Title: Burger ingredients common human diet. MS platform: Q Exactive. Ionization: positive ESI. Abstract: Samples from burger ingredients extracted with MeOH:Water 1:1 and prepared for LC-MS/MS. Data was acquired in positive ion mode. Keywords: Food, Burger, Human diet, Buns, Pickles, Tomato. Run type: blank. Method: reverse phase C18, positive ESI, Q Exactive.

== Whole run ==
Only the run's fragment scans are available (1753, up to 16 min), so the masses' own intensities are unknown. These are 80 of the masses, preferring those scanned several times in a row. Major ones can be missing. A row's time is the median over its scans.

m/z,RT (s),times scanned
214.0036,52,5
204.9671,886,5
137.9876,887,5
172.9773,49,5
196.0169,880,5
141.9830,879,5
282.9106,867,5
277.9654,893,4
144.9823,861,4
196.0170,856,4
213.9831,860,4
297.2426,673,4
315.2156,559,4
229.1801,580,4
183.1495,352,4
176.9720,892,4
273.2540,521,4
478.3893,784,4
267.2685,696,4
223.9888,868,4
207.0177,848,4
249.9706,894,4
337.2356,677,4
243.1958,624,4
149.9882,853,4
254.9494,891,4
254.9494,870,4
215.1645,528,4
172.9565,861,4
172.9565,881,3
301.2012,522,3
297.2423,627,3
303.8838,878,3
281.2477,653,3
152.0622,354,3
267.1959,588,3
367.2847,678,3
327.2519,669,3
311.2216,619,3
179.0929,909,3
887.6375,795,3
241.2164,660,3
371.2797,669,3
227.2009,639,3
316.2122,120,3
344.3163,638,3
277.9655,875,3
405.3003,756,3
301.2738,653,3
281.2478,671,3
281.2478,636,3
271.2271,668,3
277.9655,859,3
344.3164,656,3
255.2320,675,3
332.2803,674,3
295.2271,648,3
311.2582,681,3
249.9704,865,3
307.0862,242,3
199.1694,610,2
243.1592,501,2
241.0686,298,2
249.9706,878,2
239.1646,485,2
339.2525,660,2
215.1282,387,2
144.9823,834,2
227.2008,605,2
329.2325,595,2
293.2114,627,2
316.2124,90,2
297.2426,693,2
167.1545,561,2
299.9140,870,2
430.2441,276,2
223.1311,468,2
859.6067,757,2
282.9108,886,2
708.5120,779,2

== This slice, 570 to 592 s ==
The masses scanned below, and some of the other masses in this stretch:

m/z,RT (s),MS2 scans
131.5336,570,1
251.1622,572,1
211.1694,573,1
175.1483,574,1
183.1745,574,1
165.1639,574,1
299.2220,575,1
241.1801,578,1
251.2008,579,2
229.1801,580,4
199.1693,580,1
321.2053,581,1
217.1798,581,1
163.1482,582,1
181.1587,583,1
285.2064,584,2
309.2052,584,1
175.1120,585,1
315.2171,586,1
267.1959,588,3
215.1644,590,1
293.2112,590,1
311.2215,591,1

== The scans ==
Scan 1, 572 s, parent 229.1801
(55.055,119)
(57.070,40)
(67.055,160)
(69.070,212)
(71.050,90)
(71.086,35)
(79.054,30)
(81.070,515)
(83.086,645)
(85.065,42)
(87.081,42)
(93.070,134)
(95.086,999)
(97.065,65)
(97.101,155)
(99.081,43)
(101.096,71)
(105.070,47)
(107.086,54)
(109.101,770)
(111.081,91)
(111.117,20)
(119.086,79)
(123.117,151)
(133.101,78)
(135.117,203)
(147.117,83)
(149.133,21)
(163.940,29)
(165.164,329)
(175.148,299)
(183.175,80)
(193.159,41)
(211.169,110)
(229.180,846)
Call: Likely formula C13H24O3 ([M+H]+, ion C13H25O3+). (p = 0.89). Likely class: Fatty Acyls.
Chance of each structure for C13H24O3 [M+H]+: 12-keto tridecanoic acid, CC(=O)CCCCCCCCCCC(=O)O: 0.15; not listed: 0.85
Annotated peaks: 55.055 C4H7+ (loss of C9H18O3); 67.055 C5H7+ (loss of C8H18O3); 69.070 C5H9+ (loss of C8H16O3); 71.050 C4H7O+ (loss of C9H18O2); 81.070 C6H9+ (loss of C7H16O3); 83.086 C6H11+ (loss of C7H14O3); 85.065 C5H9O+ (loss of C8H16O2); 87.081 C5H11O+ (loss of C8H14O2); 93.070 C7H9+; 95.086 C7H11+ (loss of C6H14O3); 97.065 C6H9O+ (loss of C7H16O2); 97.101 C7H13+ (loss of C6H12O3); 99.081 C6H11O+ (loss of C7H14O2); 101.096 C6H13O+ (loss of C7H12O2); 105.070 C8H9+; 107.086 C8H11+; 109.101 C8H13+ (loss of C5H12O3); 111.081 C7H11O+ (loss of C6H14O2); 119.086 C9H11+; 123.117 C9H15+ (loss of C4H10O3); 133.101 C10H13+; 135.117 C10H15+; 147.117 C11H15+; 165.164 C12H21+ (loss of CH2O2 + H2O); 175.148 C13H19+ (loss of 3 H2O); 183.175 C12H23O+ (loss of CH2O2); 193.159 C13H21O+ (loss of 2 H2O); 211.169 C13H23O2+ (loss of H2O); 229.180 C13H25O3+ precursor

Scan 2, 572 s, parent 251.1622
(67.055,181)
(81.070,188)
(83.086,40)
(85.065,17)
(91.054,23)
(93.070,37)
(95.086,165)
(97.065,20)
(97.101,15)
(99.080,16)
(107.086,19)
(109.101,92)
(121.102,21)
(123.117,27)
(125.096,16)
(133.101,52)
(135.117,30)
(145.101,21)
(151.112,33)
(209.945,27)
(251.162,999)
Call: Likely formula C13H24O3 ([M+Na]+, ion C13H24NaO3+). This ion alone may not settle the call. (p = 0.83).
Annotated peaks: 67.055 C5H7+ (loss of C8H17NaO3); 81.070 C6H9+ (loss of C7H15NaO3); 83.086 C6H11+ (loss of C7H13NaO3); 85.065 C5H9O+ (loss of C8H15NaO2); 91.054 C7H7+; 93.070 C7H9+; 95.086 C7H11+ (loss of C6H13NaO3); 97.065 C6H9O+ (loss of C7H15NaO2); 97.101 C7H13+ (loss of C6H11NaO3); 99.080 C6H11O+ (loss of C7H13NaO2); 107.086 C8H11+; 109.101 C8H13+ (loss of C5H11NaO3); 123.117 C9H15+ (loss of C4H9NaO3); 125.096 C8H13O+ (loss of C5H11NaO2); 133.101 C10H13+; 135.117 C10H15+; 145.101 C11H13+; 151.112 C10H15O+; 251.162 C13H24NaO3+ precursor

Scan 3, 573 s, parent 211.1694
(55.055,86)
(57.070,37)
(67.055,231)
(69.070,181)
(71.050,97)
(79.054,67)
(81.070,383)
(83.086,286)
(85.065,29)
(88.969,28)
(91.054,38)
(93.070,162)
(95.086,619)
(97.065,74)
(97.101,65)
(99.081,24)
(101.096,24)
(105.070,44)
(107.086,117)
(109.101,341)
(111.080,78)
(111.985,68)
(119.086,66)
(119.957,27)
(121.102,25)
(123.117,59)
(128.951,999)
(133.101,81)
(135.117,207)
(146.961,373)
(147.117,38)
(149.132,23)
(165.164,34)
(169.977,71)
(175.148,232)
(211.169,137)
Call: Ion formula C13H23O2+; adduct and structure open. (p = 0.99).
Annotated peaks: 55.055 C4H7+ (loss of C9H16O2); 67.055 C5H7+ (loss of C8H16O2); 69.070 C5H9+ (loss of C8H14O2); 71.050 C4H7O+ (loss of C9H16O); 79.054 C6H7+ (loss of C7H16O2); 81.070 C6H9+ (loss of C7H14O2); 83.086 C6H11+ (loss of C7H12O2); 93.070 C7H9+ (loss of C6H14O2); 95.086 C7H11+ (loss of C6H12O2); 97.065 C6H9O+ (loss of C7H14O); 97.101 C7H13+ (loss of C6H10O2); 105.070 C8H9+; 107.086 C8H11+ (loss of C5H12O2); 109.101 C8H13+ (loss of C5H10O2); 111.080 C7H11O+ (loss of C6H12O); 123.117 C9H15+ (loss of C4H8O2); 133.101 C10H13+; 135.117 C10H15+ (loss of C3H8O2); 175.148 C13H19+ (loss of 2 H2O); 211.169 C13H23O2+ precursor

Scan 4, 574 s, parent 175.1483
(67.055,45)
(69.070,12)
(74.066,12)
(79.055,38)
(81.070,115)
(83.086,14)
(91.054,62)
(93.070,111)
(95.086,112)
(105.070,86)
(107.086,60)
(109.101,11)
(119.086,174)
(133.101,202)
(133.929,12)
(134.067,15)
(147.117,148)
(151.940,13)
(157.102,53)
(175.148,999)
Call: Ion formula C13H19+; adduct and structure open. (p = 1.00).
Annotated peaks: 67.055 C5H7+ (loss of C8H12); 69.070 C5H9+ (loss of C8H10); 79.055 C6H7+ (loss of C7H12); 81.070 C6H9+ (loss of C7H10); 83.086 C6H11+ (loss of C7H8); 91.054 C7H7+ (loss of C6H12); 93.070 C7H9+ (loss of C6H10); 95.086 C7H11+ (loss of C6H8); 105.070 C8H9+ (loss of C5H10); 107.086 C8H11+ (loss of C5H8); 109.101 C8H13+ (loss of C5H6); 119.086 C9H11+ (loss of C4H8); 133.101 C10H13+ (loss of C3H6); 147.117 C11H15+ (loss of C2H4); 175.148 C13H19+ precursor

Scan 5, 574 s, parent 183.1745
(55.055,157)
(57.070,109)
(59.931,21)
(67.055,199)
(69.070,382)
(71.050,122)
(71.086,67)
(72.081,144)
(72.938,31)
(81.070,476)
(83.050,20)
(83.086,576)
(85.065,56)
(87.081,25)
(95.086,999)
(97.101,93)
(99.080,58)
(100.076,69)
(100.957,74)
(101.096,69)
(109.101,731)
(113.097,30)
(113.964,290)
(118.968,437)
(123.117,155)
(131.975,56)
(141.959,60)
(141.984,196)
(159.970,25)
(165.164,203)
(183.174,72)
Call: Likely formula C12H22O ([M+H]+, ion C12H23O+). (p = 0.73).
Annotated peaks: 55.055 C4H7+ (loss of C8H16O); 57.070 C4H9+ (loss of C8H14O); 67.055 C5H7+ (loss of C7H16O); 69.070 C5H9+ (loss of C7H14O); 71.050 C4H7O+ (loss of C8H16); 71.086 C5H11+ (loss of C7H12O); 81.070 C6H9+ (loss of C6H14O); 83.086 C6H11+ (loss of C6H12O); 85.065 C5H9O+ (loss of C7H14); 95.086 C7H11+ (loss of C5H12O); 97.101 C7H13+ (loss of C5H10O); 99.080 C6H11O+ (loss of C6H12); 101.096 C6H13O+ (loss of C6H10); 109.101 C8H13+ (loss of C4H10O); 123.117 C9H15+ (loss of C3H8O); 165.164 C12H21+ (loss of H2O); 183.174 C12H23O+ precursor

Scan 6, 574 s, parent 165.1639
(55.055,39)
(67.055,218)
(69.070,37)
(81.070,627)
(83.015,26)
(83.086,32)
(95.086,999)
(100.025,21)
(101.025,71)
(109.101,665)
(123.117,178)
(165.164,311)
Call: Appears at about the same time as scan 5, and the two masses fit one molecule, C12H22O, as [M+H]+ there and [M+H-H2O]+ here. That would make the ion C12H21+.
Annotated peaks: 67.055 C5H7+ (loss of C7H14); 81.070 C6H9+ (loss of C6H12); 95.086 C7H11+ (loss of C5H10); 109.101 C8H13+ (loss of C4H8); 123.117 C9H15+ (loss of C3H6); 165.164 C12H21+ precursor

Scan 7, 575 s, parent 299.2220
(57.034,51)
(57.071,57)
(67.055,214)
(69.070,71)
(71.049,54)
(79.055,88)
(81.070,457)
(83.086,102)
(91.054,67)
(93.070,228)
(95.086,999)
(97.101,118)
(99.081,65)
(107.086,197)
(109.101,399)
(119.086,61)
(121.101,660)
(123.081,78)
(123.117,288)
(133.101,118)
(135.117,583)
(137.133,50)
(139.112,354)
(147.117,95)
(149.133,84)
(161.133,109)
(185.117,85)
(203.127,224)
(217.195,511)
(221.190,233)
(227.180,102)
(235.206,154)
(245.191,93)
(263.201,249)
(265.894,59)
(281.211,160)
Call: Likely formula C17H30O4 ([M+H]+, ion C17H31O4+). (p = 0.81).
Annotated peaks: 57.034 C3H5O+; 57.071 C4H9+; 67.055 C5H7+; 69.070 C5H9+; 71.049 C4H7O+; 79.055 C6H7+; 81.070 C6H9+; 83.086 C6H11+; 91.054 C7H7+; 93.070 C7H9+; 95.086 C7H11+; 97.101 C7H13+; 99.081 C6H11O+; 107.086 C8H11+ (loss of C9H20O4); 109.101 C8H13+ (loss of C9H18O4); 119.086 C9H11+; 123.081 C8H11O+ (loss of C9H20O3); 123.117 C9H15+ (loss of C8H16O4); 133.101 C10H13+; 135.117 C10H15+ (loss of C7H16O4); 137.133 C10H17+ (loss of C7H14O4); 139.112 C9H15O+ (loss of C8H16O3); 147.117 C11H15+; 149.133 C11H17+ (loss of C6H14O4); 161.133 C12H17+; 185.117 C10H17O3+ (loss of C7H14O); 203.127 C10H19O4+ (loss of C7H12); 217.195 C16H25+; 221.190 C15H25O+ (loss of C2H6O3); 227.180 C17H23+; 235.206 C16H27O+ (loss of CH2O2 + H2O); 245.191 C17H25O+ (loss of 3 H2O); 263.201 C17H27O2+ (loss of 2 H2O); 281.211 C17H29O3+ (loss of H2O)

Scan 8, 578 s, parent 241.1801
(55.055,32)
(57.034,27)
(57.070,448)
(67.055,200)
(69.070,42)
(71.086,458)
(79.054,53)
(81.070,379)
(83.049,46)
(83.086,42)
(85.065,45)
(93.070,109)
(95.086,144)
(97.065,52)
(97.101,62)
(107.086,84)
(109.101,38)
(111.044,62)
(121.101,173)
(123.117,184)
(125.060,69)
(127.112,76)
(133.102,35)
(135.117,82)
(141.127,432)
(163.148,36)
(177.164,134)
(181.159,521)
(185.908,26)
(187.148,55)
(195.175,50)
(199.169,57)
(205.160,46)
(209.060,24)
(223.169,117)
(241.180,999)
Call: Ion formula C14H25O3+; adduct and structure open. (p = 1.00).
Chance of each structure for C14H26O4 [M+H-H2O]+: CCCCCCCCC(=O)CCC(O)CC(=O)O (in silico): 0.09; 6-hydroxy-4-oxotetradecanoic acid, CCCCCCCCC(O)CC(=O)CCC(=O)O: 0.04; not listed: 0.87
Annotated peaks: 55.055 C4H7+ (loss of C10H18O3); 57.034 C3H5O+ (loss of C11H20O2); 57.070 C4H9+ (loss of C10H16O3); 67.055 C5H7+ (loss of C9H18O3); 69.070 C5H9+ (loss of C9H16O3); 71.086 C5H11+ (loss of C9H14O3); 79.054 C6H7+ (loss of C8H18O3); 81.070 C6H9+ (loss of C8H16O3); 83.049 C5H7O+ (loss of C9H18O2); 83.086 C6H11+ (loss of C8H14O3); 85.065 C5H9O+ (loss of C9H16O2); 93.070 C7H9+ (loss of C7H16O3); 95.086 C7H11+ (loss of C7H14O3); 97.065 C6H9O+ (loss of C8H16O2); 97.101 C7H13+ (loss of C7H12O3); 107.086 C8H11+ (loss of C6H14O3); 109.101 C8H13+ (loss of C6H12O3); 111.044 C6H7O2+ (loss of C8H18O); 123.117 C9H15+ (loss of C5H10O3); 125.060 C7H9O2+ (loss of C7H16O); 127.112 C8H15O+ (loss of C6H10O2); 135.117 C10H15+ (loss of C4H10O3); 141.127 C9H17O+ (loss of C5H8O2); 163.148 C12H19+ (loss of C2H6O3); 177.164 C13H21+ (loss of CH2O2 + H2O); 181.159 C12H21O+ (loss of C2H4O2); 187.148 C14H19+ (loss of 3 H2O); 195.175 C13H23O+ (loss of CH2O2); 199.169 C12H23O2+ (loss of C2H2O); 205.160 C14H21O+ (loss of 2 H2O); 223.169 C14H23O2+ (loss of H2O); 241.180 C14H25O3+ precursor

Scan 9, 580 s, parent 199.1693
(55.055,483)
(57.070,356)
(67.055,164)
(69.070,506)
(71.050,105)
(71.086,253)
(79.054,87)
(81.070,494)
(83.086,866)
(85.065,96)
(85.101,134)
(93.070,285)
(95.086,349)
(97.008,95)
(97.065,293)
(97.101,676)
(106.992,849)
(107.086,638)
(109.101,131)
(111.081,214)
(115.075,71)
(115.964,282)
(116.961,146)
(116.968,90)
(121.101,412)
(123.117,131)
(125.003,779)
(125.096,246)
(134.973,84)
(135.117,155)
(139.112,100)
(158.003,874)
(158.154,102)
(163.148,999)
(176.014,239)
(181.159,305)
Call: Ion formula C12H23O2+; adduct and structure open. (p = 1.00).
Annotated peaks: 55.055 C4H7+ (loss of C8H16O2); 57.070 C4H9+ (loss of C8H14O2); 67.055 C5H7+ (loss of C7H16O2); 69.070 C5H9+ (loss of C7H14O2); 71.050 C4H7O+ (loss of C8H16O); 71.086 C5H11+ (loss of C7H12O2); 79.054 C6H7+; 81.070 C6H9+ (loss of C6H14O2); 83.086 C6H11+ (loss of C6H12O2); 85.065 C5H9O+ (loss of C7H14O); 85.101 C6H13+ (loss of C6H10O2); 93.070 C7H9+; 95.086 C7H11+ (loss of C5H12O2); 97.065 C6H9O+ (loss of C6H14O); 97.101 C7H13+ (loss of C5H10O2); 107.086 C8H11+; 109.101 C8H13+ (loss of C4H10O2); 111.081 C7H11O+ (loss of C5H12O); 115.075 C6H11O2+ (loss of C6H12); 123.117 C9H15+ (loss of C3H8O2); 125.096 C8H13O+ (loss of C4H10O); 135.117 C10H15+; 139.112 C9H15O+ (loss of C3H8O); 163.148 C12H19+ (loss of 2 H2O); 181.159 C12H21O+ (loss of H2O)

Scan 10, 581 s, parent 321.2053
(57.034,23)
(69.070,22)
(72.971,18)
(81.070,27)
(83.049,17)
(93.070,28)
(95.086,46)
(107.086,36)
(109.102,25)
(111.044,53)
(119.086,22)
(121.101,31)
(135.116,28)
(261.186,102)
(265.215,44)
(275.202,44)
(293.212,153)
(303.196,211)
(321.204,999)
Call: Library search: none. Candidate ion formulas, none certain: C19H29O4+ 0.89. The first would be C19H28O4 as [M+H]+. If C19H29O4+: fragment formulas: 303.196 C19H27O3+, 293.212 C18H29O3+, 275.202 C18H27O2+, 261.186 C17H25O2+, 135.116 C10H15+, 119.086 C9H11+, 111.044 C6H7O2+, 109.102 C8H13+, 107.086 C8H11+, 95.086 C7H11+, 93.070 C7H9+, 83.049 C5H7O+, 81.070 C6H9+, 69.070 C5H9+, 57.034 C3H5O+. Neutral losses: CO to 293.212.

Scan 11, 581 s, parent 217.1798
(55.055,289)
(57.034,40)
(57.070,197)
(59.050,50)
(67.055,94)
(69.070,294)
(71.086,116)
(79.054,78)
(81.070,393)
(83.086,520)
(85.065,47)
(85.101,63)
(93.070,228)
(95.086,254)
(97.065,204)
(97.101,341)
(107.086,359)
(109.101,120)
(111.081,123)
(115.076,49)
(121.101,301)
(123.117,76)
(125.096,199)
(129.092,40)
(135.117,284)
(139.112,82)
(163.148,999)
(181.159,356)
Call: Likely formula C12H24O3 ([M+H]+, ion C12H25O3+). (p = 0.99). Likely class: Fatty Acyls.
Annotated peaks: 55.055 C4H7+ (loss of C8H18O3); 57.070 C4H9+ (loss of C8H16O3); 59.050 C3H7O+ (loss of C9H18O2); 67.055 C5H7+; 69.070 C5H9+ (loss of C7H16O3); 71.086 C5H11+ (loss of C7H14O3); 79.054 C6H7+; 81.070 C6H9+; 83.086 C6H11+ (loss of C6H14O3); 85.065 C5H9O+ (loss of C7H16O2); 85.101 C6H13+ (loss of C6H12O3); 93.070 C7H9+; 95.086 C7H11+; 97.065 C6H9O+; 97.101 C7H13+ (loss of C5H12O3); 107.086 C8H11+; 109.101 C8H13+; 111.081 C7H11O+; 115.076 C6H11O2+ (loss of C6H14O); 123.117 C9H15+; 135.117 C10H15+; 139.112 C9H15O+; 163.148 C12H19+ (loss of 3 H2O); 181.159 C12H21O+ (loss of 2 H2O)

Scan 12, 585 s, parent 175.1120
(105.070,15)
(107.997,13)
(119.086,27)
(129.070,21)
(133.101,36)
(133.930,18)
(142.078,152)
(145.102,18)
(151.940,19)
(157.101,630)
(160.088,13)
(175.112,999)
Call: Likely formula C12H14O ([M+H]+, ion C12H15O+). (p = 0.86).
Annotated peaks: 119.086 C9H11+ (loss of C3H4O); 133.101 C10H13+ (loss of C2H2O); 142.078 C11H10+•; 157.101 C12H13+ (loss of H2O); 175.112 C12H15O+ precursor

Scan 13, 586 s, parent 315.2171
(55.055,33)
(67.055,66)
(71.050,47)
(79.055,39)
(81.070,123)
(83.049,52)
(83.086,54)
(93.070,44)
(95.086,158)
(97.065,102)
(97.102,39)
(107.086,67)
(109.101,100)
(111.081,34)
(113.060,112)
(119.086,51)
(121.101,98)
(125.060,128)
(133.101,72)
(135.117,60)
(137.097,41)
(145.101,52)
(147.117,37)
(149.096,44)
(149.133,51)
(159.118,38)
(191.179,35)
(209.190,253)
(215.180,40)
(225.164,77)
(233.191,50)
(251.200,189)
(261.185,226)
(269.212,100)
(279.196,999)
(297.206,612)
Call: Ion formula C17H31O5+; adduct and structure open. (p = 1.00).
Annotated peaks: 67.055 C5H7+; 71.050 C4H7O+; 81.070 C6H9+; 83.049 C5H7O+; 83.086 C6H11+; 93.070 C7H9+; 95.086 C7H11+; 97.065 C6H9O+; 107.086 C8H11+; 109.101 C8H13+; 113.060 C6H9O2+; 119.086 C9H11+; 125.060 C7H9O2+ (loss of C10H22O3); 133.101 C10H13+; 135.117 C10H15+ (loss of C7H16O5); 137.097 C9H13O+ (loss of C8H18O4); 145.101 C11H13+; 149.096 C10H13O+; 149.133 C11H17+ (loss of C6H14O5); 209.190 C14H25O+ (loss of C3H6O4); 225.164 C17H21+; 233.191 C16H25O+; 251.200 C16H27O2+ (loss of CH2O2 + H2O); 261.185 C17H25O2+ (loss of 3 H2O); 269.212 C16H29O3+ (loss of CH2O2); 279.196 C17H27O3+ (loss of 2 H2O); 297.206 C17H29O4+ (loss of H2O)

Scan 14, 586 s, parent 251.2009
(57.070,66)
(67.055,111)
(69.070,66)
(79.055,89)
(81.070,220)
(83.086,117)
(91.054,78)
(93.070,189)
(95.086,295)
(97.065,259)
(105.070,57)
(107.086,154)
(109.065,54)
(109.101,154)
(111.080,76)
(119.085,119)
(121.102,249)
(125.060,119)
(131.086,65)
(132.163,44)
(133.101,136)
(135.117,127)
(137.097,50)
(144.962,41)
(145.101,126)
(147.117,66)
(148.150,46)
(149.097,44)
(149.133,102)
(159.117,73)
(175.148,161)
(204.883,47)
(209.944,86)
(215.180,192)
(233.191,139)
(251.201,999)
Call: Ion formula C16H27O2+; adduct and structure open. (p = 1.00).
Annotated peaks: 57.070 C4H9+ (loss of C12H18O2); 67.055 C5H7+ (loss of C11H20O2); 69.070 C5H9+ (loss of C11H18O2); 79.055 C6H7+ (loss of C10H20O2); 81.070 C6H9+ (loss of C10H18O2); 83.086 C6H11+ (loss of C10H16O2); 91.054 C7H7+ (loss of C9H20O2); 93.070 C7H9+ (loss of C9H18O2); 95.086 C7H11+ (loss of C9H16O2); 97.065 C6H9O+ (loss of C10H18O); 105.070 C8H9+ (loss of C8H18O2); 107.086 C8H11+ (loss of C8H16O2); 109.065 C7H9O+ (loss of C9H18O); 109.101 C8H13+ (loss of C8H14O2); 111.080 C7H11O+ (loss of C9H16O); 119.085 C9H11+ (loss of C7H16O2); 125.060 C7H9O2+ (loss of C9H18); 131.086 C10H11+; 133.101 C10H13+ (loss of C6H14O2); 135.117 C10H15+ (loss of C6H12O2); 137.097 C9H13O+ (loss of C7H14O); 147.117 C11H15+ (loss of C5H12O2); 149.097 C10H13O+ (loss of C6H14O); 149.133 C11H17+ (loss of C5H10O2); 175.148 C13H19+ (loss of C3H8O2); 215.180 C16H23+ (loss of 2 H2O); 233.191 C16H25O+ (loss of H2O); 251.201 C16H27O2+ precursor

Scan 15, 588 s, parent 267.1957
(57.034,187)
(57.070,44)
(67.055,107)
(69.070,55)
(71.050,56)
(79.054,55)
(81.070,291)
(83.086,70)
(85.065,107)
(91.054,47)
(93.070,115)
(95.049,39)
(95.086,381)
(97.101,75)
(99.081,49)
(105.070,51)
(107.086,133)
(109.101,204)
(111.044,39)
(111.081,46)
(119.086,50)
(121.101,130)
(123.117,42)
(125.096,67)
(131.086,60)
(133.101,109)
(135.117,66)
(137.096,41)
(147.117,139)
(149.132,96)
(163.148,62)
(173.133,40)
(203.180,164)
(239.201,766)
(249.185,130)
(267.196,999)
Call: Ion formula C16H27O3+; adduct and structure open. (p = 0.99).
Annotated peaks: 57.034 C3H5O+; 57.070 C4H9+; 67.055 C5H7+; 69.070 C5H9+ (loss of C11H18O3); 71.050 C4H7O+ (loss of C12H20O2); 79.054 C6H7+ (loss of C10H20O3); 81.070 C6H9+ (loss of C10H18O3); 83.086 C6H11+ (loss of C10H16O3); 85.065 C5H9O+ (loss of C11H18O2); 91.054 C7H7+ (loss of C9H20O3); 93.070 C7H9+ (loss of C9H18O3); 95.049 C6H7O+ (loss of C10H20O2); 95.086 C7H11+ (loss of C9H16O3); 97.101 C7H13+ (loss of C9H14O3); 99.081 C6H11O+ (loss of C10H16O2); 105.070 C8H9+ (loss of C8H18O3); 107.086 C8H11+ (loss of C8H16O3); 109.101 C8H13+ (loss of C8H14O3); 111.044 C6H7O2+ (loss of C10H20O); 111.081 C7H11O+ (loss of C9H16O2); 119.086 C9H11+ (loss of C7H16O3); 123.117 C9H15+ (loss of C7H12O3); 125.096 C8H13O+ (loss of C8H14O2); 131.086 C10H11+; 133.101 C10H13+ (loss of C6H14O3); 135.117 C10H15+ (loss of C6H12O3); 137.096 C9H13O+ (loss of C7H14O2); 147.117 C11H15+ (loss of C5H12O3); 149.132 C11H17+ (loss of C5H10O3); 163.148 C12H19+ (loss of C4H8O3); 173.133 C13H17+; 203.180 C15H23+ (loss of CH2O2 + H2O); 239.201 C15H27O2+ (loss of CO); 249.185 C16H25O2+ (loss of H2O); 267.196 C16H27O3+ precursor

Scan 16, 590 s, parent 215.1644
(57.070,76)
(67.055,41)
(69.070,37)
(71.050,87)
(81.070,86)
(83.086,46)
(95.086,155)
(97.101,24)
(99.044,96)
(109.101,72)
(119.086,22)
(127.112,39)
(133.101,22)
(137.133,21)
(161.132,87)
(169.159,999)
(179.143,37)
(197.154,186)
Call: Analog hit: Sebacic acid | O=C(O)CCCCCCCCC(=O)O | [M+H-H2O]+ | delta +30.0470 | +C2H6. Ion formula C12H23O3+. Treat the relationship as a lead only.
Annotated peaks: 67.055 C5H7+ (loss of C7H16O3); 69.070 C5H9+ (loss of C7H14O3); 81.070 C6H9+ (loss of C6H14O3); 95.086 C7H11+ (loss of C5H12O3); 97.101 C7H13+ (loss of C5H10O3); 109.101 C8H13+ (loss of C4H10O3); 119.086 C9H11+; 127.112 C8H15O+ (loss of C4H8O2); 137.133 C10H17+ (loss of C2H6O3); 161.132 C12H17+ (loss of 3 H2O); 169.159 C11H21O+ (loss of CH2O2); 179.143 C12H19O+ (loss of 2 H2O); 197.154 C12H21O2+ (loss of H2O)

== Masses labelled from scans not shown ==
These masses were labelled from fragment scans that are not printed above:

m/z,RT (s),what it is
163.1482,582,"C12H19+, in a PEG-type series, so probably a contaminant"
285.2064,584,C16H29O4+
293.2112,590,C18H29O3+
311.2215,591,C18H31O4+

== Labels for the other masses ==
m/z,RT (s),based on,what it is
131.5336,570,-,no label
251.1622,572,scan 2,probably C13H24O3 [M+Na]+
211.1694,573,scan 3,C13H23O2+
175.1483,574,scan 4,C13H19+
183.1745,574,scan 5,probably C12H22O [M+H]+
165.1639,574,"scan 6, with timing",probably [M+H-H2O]+ of the molecule that gives 183.1745 (C12H22O)
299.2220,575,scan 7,probably C17H30O4 [M+H]+
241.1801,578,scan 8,C14H25O3+
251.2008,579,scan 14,"C16H27O2+, in a PEG-type series, so probably a contaminant"
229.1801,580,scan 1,probably C13H24O3 [M+H]+
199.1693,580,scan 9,C12H23O2+
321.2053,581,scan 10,no label
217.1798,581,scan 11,probably C12H24O3 [M+H]+
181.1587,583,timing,probably [M+H-2H2O]+ of the molecule that gives 217.1798 (C12H24O3)
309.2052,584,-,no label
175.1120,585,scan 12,probably C12H14O [M+H]+
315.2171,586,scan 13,C17H31O5+
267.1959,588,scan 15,C16H27O3+
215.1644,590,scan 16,C12H23O3+

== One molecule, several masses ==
- At 574 s, 2 masses probably come from one molecule, C12H22O: 183.1745 [M+H]+ and 165.1639 [M+H-H2O]+.
- At 581 s, 2 masses probably come from one molecule, C12H24O3: 217.1798 [M+H]+ and 181.1587 [M+H-2H2O]+.